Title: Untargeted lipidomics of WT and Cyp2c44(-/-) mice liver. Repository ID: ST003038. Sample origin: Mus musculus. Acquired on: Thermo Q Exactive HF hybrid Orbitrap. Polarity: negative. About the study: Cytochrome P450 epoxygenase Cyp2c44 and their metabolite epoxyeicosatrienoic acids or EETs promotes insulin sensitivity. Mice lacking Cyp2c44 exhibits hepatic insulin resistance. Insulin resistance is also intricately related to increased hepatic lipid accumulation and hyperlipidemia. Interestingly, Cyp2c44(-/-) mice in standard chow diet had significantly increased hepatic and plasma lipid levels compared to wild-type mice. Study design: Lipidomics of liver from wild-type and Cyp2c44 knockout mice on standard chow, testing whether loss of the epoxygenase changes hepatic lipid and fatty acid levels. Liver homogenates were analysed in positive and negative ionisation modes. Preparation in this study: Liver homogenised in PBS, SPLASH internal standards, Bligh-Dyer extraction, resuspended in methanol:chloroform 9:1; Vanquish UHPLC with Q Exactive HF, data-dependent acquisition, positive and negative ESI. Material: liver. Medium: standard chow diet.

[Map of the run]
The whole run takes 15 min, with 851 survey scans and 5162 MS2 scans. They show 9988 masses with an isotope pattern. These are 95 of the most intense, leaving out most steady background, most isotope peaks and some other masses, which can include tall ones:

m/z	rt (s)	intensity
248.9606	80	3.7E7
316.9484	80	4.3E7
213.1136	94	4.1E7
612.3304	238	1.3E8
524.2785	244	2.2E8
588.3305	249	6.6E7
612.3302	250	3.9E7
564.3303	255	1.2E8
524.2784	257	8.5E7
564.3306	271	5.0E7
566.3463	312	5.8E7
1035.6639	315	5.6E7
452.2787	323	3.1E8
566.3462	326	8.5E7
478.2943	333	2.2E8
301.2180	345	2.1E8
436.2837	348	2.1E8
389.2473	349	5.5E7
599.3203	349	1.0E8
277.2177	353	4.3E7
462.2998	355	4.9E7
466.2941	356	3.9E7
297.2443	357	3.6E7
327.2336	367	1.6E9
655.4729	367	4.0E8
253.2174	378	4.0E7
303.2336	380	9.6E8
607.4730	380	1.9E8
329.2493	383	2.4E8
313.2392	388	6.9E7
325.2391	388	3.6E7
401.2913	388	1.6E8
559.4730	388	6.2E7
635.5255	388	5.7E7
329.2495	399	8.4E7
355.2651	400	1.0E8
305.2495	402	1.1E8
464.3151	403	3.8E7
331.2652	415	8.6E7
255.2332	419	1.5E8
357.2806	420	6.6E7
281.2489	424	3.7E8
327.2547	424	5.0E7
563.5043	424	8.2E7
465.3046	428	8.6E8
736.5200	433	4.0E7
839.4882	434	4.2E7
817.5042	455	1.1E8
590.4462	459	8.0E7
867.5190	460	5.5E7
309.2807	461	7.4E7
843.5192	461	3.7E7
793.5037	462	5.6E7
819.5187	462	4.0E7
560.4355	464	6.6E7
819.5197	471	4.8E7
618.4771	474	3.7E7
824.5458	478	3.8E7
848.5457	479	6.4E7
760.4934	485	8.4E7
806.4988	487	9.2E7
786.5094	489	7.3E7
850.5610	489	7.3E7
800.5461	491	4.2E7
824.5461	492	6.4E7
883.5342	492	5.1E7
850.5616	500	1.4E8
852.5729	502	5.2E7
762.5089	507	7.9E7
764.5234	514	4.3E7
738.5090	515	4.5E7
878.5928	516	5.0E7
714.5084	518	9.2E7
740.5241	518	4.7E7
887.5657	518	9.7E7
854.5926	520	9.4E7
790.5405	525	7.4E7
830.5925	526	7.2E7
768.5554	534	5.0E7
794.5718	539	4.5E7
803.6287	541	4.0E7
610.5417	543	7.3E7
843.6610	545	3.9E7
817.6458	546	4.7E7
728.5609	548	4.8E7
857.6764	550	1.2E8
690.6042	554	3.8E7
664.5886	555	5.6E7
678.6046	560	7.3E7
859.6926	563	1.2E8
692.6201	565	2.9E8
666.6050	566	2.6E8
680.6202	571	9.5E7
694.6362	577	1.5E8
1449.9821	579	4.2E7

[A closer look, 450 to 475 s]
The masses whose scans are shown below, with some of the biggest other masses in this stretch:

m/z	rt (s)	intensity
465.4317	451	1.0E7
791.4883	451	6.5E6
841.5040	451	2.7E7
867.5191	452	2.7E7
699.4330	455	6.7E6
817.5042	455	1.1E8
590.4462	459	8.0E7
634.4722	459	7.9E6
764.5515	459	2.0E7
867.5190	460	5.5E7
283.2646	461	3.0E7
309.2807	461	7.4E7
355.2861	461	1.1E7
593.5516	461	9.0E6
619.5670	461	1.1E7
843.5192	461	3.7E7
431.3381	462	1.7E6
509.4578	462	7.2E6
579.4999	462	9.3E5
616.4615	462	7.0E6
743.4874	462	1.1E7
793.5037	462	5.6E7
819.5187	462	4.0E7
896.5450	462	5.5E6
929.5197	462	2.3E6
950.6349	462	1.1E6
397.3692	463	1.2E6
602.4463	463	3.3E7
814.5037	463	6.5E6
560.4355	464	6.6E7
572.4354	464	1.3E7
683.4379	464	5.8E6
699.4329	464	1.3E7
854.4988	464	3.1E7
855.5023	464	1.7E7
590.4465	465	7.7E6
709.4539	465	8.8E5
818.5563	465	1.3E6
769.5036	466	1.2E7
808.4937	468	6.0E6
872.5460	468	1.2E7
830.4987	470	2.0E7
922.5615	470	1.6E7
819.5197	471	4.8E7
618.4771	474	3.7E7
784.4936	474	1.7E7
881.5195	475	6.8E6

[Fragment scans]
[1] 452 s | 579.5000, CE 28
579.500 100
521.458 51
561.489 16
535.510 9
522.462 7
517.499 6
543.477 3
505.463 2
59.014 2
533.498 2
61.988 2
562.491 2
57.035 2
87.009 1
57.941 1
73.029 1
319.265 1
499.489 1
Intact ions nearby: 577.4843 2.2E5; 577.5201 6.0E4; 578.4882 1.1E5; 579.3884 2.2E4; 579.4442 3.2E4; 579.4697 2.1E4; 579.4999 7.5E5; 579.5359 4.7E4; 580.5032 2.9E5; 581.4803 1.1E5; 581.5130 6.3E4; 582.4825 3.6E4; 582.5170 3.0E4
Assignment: Likely formula C36H68O5 ([M-H]-, ion C36H67O5-).
Peak formulas, by exact mass:
- m/z 505.463 C33H61O3- (C3H6O2 lost)
- m/z 517.499 C35H65O2- (CH2O3 lost)
- m/z 521.458 C33H61O4- (C3H6O lost)
- m/z 535.510 C35H67O3- (CO2 lost)
- m/z 543.477 C36H63O3- (2 H2O lost)
- m/z 561.489 C36H65O4- (H2O lost)
- m/z 579.500 C36H67O5- precursor

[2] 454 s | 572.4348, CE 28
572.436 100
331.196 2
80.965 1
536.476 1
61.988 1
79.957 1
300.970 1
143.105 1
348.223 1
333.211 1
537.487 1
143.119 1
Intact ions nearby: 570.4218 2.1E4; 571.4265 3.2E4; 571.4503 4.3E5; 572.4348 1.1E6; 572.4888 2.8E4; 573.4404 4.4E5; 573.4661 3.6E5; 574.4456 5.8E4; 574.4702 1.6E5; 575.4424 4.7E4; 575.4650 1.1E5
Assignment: Tentative composition C32H62NO5S-. This scan alone may not settle the call.
Peak formulas, by exact mass:
- m/z 80.965 HO3S-
- m/z 331.196 C17H31O4S-
- m/z 333.211 C17H33O4S-
- m/z 348.223 C17H34NO4S-
- m/z 572.436 C32H62NO5S- precursor

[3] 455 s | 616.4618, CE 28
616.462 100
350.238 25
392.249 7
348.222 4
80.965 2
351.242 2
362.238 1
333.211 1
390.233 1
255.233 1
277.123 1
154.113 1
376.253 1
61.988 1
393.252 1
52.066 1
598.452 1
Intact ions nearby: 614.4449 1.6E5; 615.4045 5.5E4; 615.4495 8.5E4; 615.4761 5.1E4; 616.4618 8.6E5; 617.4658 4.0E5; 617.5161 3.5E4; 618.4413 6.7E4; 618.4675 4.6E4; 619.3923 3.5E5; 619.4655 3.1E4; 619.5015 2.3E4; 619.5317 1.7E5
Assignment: C34H66NO6S- fits the precursor's mass; [M-H]- of C34H67NO6S. Structure not assigned.
Peak formulas, by exact mass:
- m/z 80.965 HO3S-
- m/z 255.233 C16H31O2-
- m/z 333.211 C17H33O4S-
- m/z 348.222 C17H34NO4S-
- m/z 350.238 C17H36NO4S-
- m/z 362.238 C18H36NO4S-
- m/z 390.233 C19H36NO5S-
- m/z 392.249 C19H38NO5S-
- m/z 616.462 C34H66NO6S- precursor

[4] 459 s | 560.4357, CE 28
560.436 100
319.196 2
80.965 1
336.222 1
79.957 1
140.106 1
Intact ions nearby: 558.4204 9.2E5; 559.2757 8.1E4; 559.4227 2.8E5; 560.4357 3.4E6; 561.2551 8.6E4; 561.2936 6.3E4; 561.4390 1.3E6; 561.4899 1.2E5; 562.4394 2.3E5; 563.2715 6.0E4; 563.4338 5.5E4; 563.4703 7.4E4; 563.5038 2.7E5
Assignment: Likely formula C31H63NO5S ([M-H]-, ion C31H62NO5S-). Likely class: Fatty Acyls.
Peak formulas, by exact mass:
- m/z 80.965 HO3S-
- m/z 319.196 C16H31O4S-
- m/z 336.222 C16H34NO4S-
- m/z 560.436 C31H62NO5S- precursor

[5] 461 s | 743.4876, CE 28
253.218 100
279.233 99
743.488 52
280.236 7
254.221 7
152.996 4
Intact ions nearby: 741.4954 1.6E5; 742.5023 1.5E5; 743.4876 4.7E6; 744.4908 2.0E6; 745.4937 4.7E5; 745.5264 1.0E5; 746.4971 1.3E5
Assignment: Level 3: PG 16:1_18:2 | C40H73O10P | [M-H]-.
Peak formulas, by exact mass:
- m/z 253.218 C16H29O2-
- m/z 279.233 C18H31O2-
- m/z 743.488 C40H72O10P- precursor

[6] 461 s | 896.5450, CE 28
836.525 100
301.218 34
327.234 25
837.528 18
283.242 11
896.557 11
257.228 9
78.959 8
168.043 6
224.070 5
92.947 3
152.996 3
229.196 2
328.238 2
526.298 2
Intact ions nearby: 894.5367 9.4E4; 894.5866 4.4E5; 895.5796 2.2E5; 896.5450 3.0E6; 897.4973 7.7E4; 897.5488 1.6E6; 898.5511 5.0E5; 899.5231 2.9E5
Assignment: [M+HCOO]- of PC 20:5_22:6, C50H78NO8P (rule-based lipid annotation).
Peak formulas, by exact mass:
- m/z 78.959 O3P-
- m/z 168.043 C4H11NO4P-
- m/z 224.070 C7H15NO5P-
- m/z 257.228 C19H29-
- m/z 301.218 C20H29O2-
- m/z 327.234 C22H31O2-
- m/z 836.525 C49H75NO8P- (C2H4O2 lost)

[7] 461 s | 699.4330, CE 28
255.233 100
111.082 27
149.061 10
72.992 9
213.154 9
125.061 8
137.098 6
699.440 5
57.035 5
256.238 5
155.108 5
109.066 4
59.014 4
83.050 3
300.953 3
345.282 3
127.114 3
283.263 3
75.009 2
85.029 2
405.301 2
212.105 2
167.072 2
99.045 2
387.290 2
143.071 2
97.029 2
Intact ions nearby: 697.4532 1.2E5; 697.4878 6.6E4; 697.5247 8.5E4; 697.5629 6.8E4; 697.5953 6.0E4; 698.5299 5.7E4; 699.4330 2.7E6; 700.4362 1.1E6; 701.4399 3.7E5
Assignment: By mass alone: 137.098 C9H13O-, 125.061 C7H9O2-, 111.082 C7H11O-. No confident formula. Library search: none.

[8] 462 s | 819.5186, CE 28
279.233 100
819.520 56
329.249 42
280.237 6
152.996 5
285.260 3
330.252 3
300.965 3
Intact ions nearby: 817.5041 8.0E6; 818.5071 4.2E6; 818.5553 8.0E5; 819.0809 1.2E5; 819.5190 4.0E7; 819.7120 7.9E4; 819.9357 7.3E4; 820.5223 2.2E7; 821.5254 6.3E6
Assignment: [M-H]- of PG 18:2_22:5, C46H77O10P (rule-based lipid annotation).
Peak formulas, by exact mass:
- m/z 152.996 C3H6O5P-
- m/z 279.233 C18H31O2-
- m/z 329.249 C22H33O2-
- m/z 819.520 C46H76O10P- precursor

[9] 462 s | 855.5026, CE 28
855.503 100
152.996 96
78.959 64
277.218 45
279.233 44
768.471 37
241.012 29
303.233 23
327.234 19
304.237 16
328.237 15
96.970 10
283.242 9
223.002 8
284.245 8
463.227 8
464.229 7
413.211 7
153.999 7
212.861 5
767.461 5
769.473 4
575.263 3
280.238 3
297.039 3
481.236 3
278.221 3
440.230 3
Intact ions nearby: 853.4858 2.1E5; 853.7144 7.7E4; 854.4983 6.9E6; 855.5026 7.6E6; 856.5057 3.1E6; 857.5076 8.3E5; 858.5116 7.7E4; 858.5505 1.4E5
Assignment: The fragments point to phosphatidylinositol: PI 18:2_18:3, C45H77O13P, [M-H]-.
Peak formulas, by exact mass:
- m/z 78.959 O3P-
- m/z 96.970 H2O4P-
- m/z 152.996 C3H6O5P-
- m/z 223.002 C6H8O7P-
- m/z 241.012 C6H10O8P-
- m/z 277.218 C18H29O2-
- m/z 279.233 C18H31O2-
- m/z 303.233 C20H31O2-
- m/z 327.234 C22H31O2-
- m/z 855.503 C45H76O13P- precursor

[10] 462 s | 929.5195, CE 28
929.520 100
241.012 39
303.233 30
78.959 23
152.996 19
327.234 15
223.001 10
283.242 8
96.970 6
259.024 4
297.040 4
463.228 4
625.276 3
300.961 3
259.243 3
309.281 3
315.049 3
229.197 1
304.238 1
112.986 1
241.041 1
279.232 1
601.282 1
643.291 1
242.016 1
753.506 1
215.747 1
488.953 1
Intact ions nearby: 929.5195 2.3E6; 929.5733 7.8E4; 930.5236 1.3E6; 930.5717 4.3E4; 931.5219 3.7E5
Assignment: Level 3: PI 20:4_22:6 | C51H79O13P | [M-H]-. Double-bond positions are not determined.
Peak formulas, by exact mass:
- m/z 78.959 O3P-
- m/z 96.970 H2O4P-
- m/z 152.996 C3H6O5P-
- m/z 223.001 C6H8O7P-
- m/z 241.012 C6H10O8P-
- m/z 259.024 C6H12O9P-
- m/z 259.243 C19H31-
- m/z 297.040 C9H14O9P-
- m/z 300.961 C6H6O12P-
- m/z 303.233 C20H31O2-
- m/z 309.281 C20H37O2-
- m/z 315.049 C9H16O10P-
- m/z 327.234 C22H31O2-
- m/z 929.520 C51H78O13P- precursor

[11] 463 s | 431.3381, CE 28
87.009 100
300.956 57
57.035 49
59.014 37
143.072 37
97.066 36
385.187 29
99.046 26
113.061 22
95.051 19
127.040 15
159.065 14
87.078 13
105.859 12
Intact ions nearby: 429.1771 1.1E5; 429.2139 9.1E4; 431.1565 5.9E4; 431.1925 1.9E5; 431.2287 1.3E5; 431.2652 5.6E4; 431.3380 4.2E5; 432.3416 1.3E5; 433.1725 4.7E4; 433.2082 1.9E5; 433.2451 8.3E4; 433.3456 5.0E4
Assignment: By mass alone: 143.072 C7H11O3-, 127.040 C6H7O3-, 113.061 C6H9O2-, 99.046 C5H7O2-, 97.066 C6H9O-, 95.051 C6H7O-, 87.009 C3H3O3-, 59.014 C2H3O2-, 57.035 C3H5O-. No confident formula. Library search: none. The spectrum may be mixed.

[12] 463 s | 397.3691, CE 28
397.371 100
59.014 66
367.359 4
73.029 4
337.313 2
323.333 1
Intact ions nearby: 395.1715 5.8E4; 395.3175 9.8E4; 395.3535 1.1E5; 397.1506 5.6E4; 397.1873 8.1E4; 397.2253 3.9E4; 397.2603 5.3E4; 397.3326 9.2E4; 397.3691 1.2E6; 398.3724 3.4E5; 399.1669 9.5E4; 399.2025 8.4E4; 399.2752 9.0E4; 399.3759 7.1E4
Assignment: The ion is C25H49O3-. Likely class: Fatty Acyls.
Peak formulas, by exact mass:
- m/z 59.014 C2H3O2-
- m/z 73.029 C3H5O2-
- m/z 367.359 C24H47O2- (CH2O lost)
- m/z 397.371 C25H49O3- precursor

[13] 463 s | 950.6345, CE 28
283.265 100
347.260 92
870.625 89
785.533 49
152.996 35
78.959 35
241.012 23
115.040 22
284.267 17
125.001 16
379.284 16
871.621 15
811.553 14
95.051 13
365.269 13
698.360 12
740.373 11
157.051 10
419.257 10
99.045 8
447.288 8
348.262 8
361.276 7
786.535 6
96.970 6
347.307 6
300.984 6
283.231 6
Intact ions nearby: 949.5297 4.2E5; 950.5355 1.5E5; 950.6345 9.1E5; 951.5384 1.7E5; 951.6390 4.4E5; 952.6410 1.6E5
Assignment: By mass alone: 115.040 C5H7O3-, 99.045 C5H7O2-, 95.051 C6H7O-. No confident formula. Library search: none.

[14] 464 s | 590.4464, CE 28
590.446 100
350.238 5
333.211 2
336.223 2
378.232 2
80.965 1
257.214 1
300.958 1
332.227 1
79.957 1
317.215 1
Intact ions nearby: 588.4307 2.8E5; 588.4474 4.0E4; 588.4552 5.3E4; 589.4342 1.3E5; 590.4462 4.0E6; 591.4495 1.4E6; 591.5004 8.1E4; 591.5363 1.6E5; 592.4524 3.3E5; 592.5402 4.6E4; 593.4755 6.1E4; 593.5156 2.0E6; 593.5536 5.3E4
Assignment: The ion is C32H64NO6S-.
Peak formulas, by exact mass:
- m/z 80.965 HO3S-
- m/z 257.214 C15H29O3-
- m/z 317.215 C17H33O3S-
- m/z 332.227 C17H34NO3S-
- m/z 333.211 C17H33O4S-
- m/z 336.223 C16H34NO4S-
- m/z 350.238 C17H36NO4S-
- m/z 378.232 C18H36NO5S-
- m/z 590.446 C32H64NO6S- precursor

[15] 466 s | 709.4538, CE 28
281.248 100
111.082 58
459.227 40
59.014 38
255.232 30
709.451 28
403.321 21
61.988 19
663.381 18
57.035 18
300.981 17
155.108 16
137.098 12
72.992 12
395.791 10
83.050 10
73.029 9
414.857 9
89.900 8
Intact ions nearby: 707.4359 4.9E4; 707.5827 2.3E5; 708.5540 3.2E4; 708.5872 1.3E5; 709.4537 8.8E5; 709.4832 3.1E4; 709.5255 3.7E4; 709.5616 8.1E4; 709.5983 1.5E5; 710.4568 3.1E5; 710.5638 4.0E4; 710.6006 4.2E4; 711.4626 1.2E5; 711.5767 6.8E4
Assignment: Tentative composition C39H65O11-. This ion alone may not settle the call.
Peak formulas, by exact mass:
- m/z 57.035 C3H5O-
- m/z 59.014 C2H3O2-
- m/z 72.992 C2HO3-
- m/z 83.050 C5H7O-
- m/z 111.082 C7H11O-
- m/z 137.098 C9H13O-
- m/z 155.108 C9H15O2-
- m/z 255.232 C16H31O2-
- m/z 281.248 C18H33O2-
- m/z 403.321 C26H43O3-
- m/z 709.451 C39H65O11- precursor

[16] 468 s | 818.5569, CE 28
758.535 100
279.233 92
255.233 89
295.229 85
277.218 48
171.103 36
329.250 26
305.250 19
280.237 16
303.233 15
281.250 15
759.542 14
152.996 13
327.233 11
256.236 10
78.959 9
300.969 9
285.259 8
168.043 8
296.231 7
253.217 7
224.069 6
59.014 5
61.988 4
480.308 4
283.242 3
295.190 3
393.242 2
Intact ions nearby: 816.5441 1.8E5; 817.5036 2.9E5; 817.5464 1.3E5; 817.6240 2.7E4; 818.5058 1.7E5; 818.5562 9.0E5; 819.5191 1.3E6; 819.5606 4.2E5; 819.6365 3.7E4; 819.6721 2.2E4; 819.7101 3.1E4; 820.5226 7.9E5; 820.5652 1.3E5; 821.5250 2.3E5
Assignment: Likely formula C42H80NO9P ([M+HCOO]-, ion C43H81NO11P-). Likely class: Glycerophospholipids.
Peak formulas, by exact mass:
- m/z 59.014 C2H3O2-
- m/z 78.959 O3P-
- m/z 152.996 C3H6O5P-
- m/z 168.043 C4H11NO4P-
- m/z 171.103 C9H15O3-
- m/z 224.069 C7H15NO5P-
- m/z 253.217 C16H29O2-
- m/z 255.233 C16H31O2-
- m/z 277.218 C18H29O2-
- m/z 279.233 C18H31O2-
- m/z 281.250 C18H33O2-
- m/z 285.259 C21H33-
- m/z 295.229 C18H31O3-
- m/z 303.233 C20H31O2-
- m/z 305.250 C20H33O2-
- m/z 327.233 C22H31O2-
- m/z 329.250 C22H33O2-
- m/z 758.535 C41H77NO9P- (C2H4O2 lost)
- m/z 759.542 C41H78NO9P-•

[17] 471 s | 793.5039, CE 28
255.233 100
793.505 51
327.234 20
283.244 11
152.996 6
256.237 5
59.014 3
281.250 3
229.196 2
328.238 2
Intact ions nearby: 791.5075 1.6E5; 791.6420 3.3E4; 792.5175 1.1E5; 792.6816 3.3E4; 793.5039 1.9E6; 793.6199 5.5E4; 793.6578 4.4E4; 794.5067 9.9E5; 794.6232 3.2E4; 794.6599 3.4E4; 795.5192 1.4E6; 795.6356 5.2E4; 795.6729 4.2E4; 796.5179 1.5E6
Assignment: Level 3: PG 16:0_22:6 | C44H75O10P | [M-H]-.
Peak formulas, by exact mass:
- m/z 152.996 C3H6O5P-
- m/z 255.233 C16H31O2-
- m/z 283.244 C21H31-
- m/z 327.234 C22H31O2-
- m/z 793.505 C44H74O10P- precursor

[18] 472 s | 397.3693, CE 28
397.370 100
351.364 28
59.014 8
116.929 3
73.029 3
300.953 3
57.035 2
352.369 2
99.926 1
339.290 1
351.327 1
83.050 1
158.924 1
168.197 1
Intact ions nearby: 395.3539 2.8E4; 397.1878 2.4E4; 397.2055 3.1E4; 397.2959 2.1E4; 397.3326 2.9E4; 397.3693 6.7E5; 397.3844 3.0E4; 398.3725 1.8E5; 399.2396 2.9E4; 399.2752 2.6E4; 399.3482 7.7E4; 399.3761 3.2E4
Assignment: The ion is C25H49O3-. Likely class: Fatty Acyls.
Peak formulas, by exact mass:
- m/z 57.035 C3H5O-
- m/z 59.014 C2H3O2-
- m/z 73.029 C3H5O2-
- m/z 351.364 C24H47O- (CH2O2 lost)
- m/z 397.370 C25H49O3- precursor

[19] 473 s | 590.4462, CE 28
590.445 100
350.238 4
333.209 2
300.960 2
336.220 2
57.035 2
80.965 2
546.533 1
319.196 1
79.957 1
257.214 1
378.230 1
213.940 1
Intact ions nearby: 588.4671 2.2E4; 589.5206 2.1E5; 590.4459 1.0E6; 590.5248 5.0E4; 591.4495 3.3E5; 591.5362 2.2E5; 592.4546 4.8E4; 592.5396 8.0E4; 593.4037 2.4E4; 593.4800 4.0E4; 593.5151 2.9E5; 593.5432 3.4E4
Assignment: Tentative composition C32H64NO6S-. This scan alone may not settle the call.
Structure candidates for C32H65NO6S [M-H]-, most likely first:
- CCCCCCCCCCCCCCC(O)C(CS(=O)(=O)O)NC(=O)C(O)CCCCCCCCCCCCC 0.17
- CC(C)CCCCCCCCCCCC(O)C(CS(=O)(=O)O)NC(=O)C(O)CCCCCCCCCCC(C)C 0.13
- CCCCCCCCCCCCCCC(O)C(=O)NC(CS(=O)(=O)O)C(O)CCCCCCCCCCCCC 0.04
- not listed 0.66
Peak formulas, by exact mass:
- m/z 57.035 C3H5O-
- m/z 80.965 HO3S-
- m/z 257.214 C15H29O3-
- m/z 319.196 C16H31O4S-
- m/z 350.238 C17H36NO4S-
- m/z 590.445 C32H64NO6S- precursor

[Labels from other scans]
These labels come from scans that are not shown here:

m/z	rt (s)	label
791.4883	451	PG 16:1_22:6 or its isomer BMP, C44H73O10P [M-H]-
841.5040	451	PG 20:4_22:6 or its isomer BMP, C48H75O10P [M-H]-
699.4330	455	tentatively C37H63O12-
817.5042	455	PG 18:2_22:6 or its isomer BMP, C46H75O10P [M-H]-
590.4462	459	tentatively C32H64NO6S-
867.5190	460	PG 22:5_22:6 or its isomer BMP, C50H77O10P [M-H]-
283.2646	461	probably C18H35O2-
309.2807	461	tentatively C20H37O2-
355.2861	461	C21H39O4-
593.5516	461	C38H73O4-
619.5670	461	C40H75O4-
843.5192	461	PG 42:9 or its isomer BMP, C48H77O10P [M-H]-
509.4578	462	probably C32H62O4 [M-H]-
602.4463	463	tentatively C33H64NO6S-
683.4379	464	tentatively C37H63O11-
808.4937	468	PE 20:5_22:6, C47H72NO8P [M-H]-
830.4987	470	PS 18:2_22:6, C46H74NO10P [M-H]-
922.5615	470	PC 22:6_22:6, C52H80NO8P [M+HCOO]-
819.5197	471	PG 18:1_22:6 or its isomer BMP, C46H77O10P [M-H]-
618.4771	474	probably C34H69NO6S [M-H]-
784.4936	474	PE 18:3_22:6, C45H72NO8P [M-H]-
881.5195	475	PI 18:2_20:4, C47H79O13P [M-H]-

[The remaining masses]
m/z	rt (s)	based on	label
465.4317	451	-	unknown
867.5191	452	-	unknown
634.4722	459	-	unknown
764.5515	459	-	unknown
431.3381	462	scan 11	unknown
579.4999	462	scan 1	probably C36H68O5 [M-H]-
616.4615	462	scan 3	probably C34H67NO6S [M-H]-
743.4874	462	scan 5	PG 16:1_18:2 or its isomer BMP, C40H73O10P [M-H]-
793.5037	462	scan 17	PG 16:0_22:6 or its isomer BMP, C44H75O10P [M-H]-
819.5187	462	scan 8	PG 18:2_22:5 or its isomer BMP, C46H77O10P [M-H]-
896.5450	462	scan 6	PC 20:5_22:6, C50H78NO8P [M+HCOO]-
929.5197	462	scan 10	PI 20:4_22:6, C51H79O13P [M-H]-
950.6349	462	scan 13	unknown
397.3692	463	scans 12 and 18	C25H49O3-
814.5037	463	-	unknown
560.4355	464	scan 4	probably C31H63NO5S [M-H]-
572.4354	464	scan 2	tentatively C32H62NO5S-
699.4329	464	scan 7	unknown
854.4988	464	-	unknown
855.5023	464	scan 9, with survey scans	probably an isotope peak of 854.4988, and not the ion that its scan alone suggests
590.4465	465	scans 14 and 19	C32H64NO6S-
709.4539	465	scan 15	tentatively C39H65O11-
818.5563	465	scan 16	probably C42H80NO9P [M+HCOO]-
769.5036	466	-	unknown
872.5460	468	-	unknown